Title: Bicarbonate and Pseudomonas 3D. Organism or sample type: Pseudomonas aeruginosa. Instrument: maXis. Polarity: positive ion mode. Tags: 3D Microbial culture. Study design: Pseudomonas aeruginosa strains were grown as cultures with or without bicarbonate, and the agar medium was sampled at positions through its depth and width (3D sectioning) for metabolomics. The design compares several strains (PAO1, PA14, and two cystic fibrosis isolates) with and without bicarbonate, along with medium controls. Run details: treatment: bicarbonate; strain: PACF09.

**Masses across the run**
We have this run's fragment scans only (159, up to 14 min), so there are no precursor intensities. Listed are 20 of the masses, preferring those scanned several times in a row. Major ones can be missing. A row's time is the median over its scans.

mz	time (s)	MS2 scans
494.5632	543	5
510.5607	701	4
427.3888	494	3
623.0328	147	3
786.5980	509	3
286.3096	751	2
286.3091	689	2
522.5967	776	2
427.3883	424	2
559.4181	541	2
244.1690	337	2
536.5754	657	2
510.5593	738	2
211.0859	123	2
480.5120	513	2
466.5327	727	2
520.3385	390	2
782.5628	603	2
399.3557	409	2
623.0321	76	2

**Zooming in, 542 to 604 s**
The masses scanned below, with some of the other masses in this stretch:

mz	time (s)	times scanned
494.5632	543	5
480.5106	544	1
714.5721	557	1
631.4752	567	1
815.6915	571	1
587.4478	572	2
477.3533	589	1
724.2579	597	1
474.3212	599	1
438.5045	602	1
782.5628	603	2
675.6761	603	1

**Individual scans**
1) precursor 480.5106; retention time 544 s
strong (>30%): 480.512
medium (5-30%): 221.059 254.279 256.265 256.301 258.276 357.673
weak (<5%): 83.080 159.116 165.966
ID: Best ion formula, uncertain: C32H66NO+. A better scan would help confirm this.

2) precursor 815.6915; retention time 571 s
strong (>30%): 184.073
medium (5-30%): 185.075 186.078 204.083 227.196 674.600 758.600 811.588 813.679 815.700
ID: Best ion formula, uncertain: C47H94N2O6P+. The selected precursor is its M+2 isotope peak. Confidence 0.58.

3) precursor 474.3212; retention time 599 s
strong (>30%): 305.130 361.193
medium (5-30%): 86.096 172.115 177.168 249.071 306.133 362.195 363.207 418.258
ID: Precursor loses C4H8 to 418.258. Assigned product ions: 418.258 C24H36NO5+, 86.096 C5H12N+. Best ion formula, uncertain: C28H44NO5+. Some main peaks are unassigned, so the spectrum may be mixed.

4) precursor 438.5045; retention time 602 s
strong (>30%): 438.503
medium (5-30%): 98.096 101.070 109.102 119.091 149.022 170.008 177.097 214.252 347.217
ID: Best ion formula, uncertain: C30H64N+. A better scan would help confirm this. Some main peaks are unassigned, so the spectrum may be mixed.

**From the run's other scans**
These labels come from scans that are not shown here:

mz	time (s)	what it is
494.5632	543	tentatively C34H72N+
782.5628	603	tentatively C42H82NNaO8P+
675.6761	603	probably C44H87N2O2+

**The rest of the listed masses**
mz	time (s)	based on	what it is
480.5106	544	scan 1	tentatively C32H66NO+
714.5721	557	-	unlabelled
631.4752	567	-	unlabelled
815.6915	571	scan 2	perhaps an isotope peak of C47H94N2O6P+
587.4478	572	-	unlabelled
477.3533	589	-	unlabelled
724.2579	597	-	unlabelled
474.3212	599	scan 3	tentatively C28H44NO5+ (the spectrum may be mixed)
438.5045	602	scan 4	tentatively C30H64N+ (the spectrum may be mixed)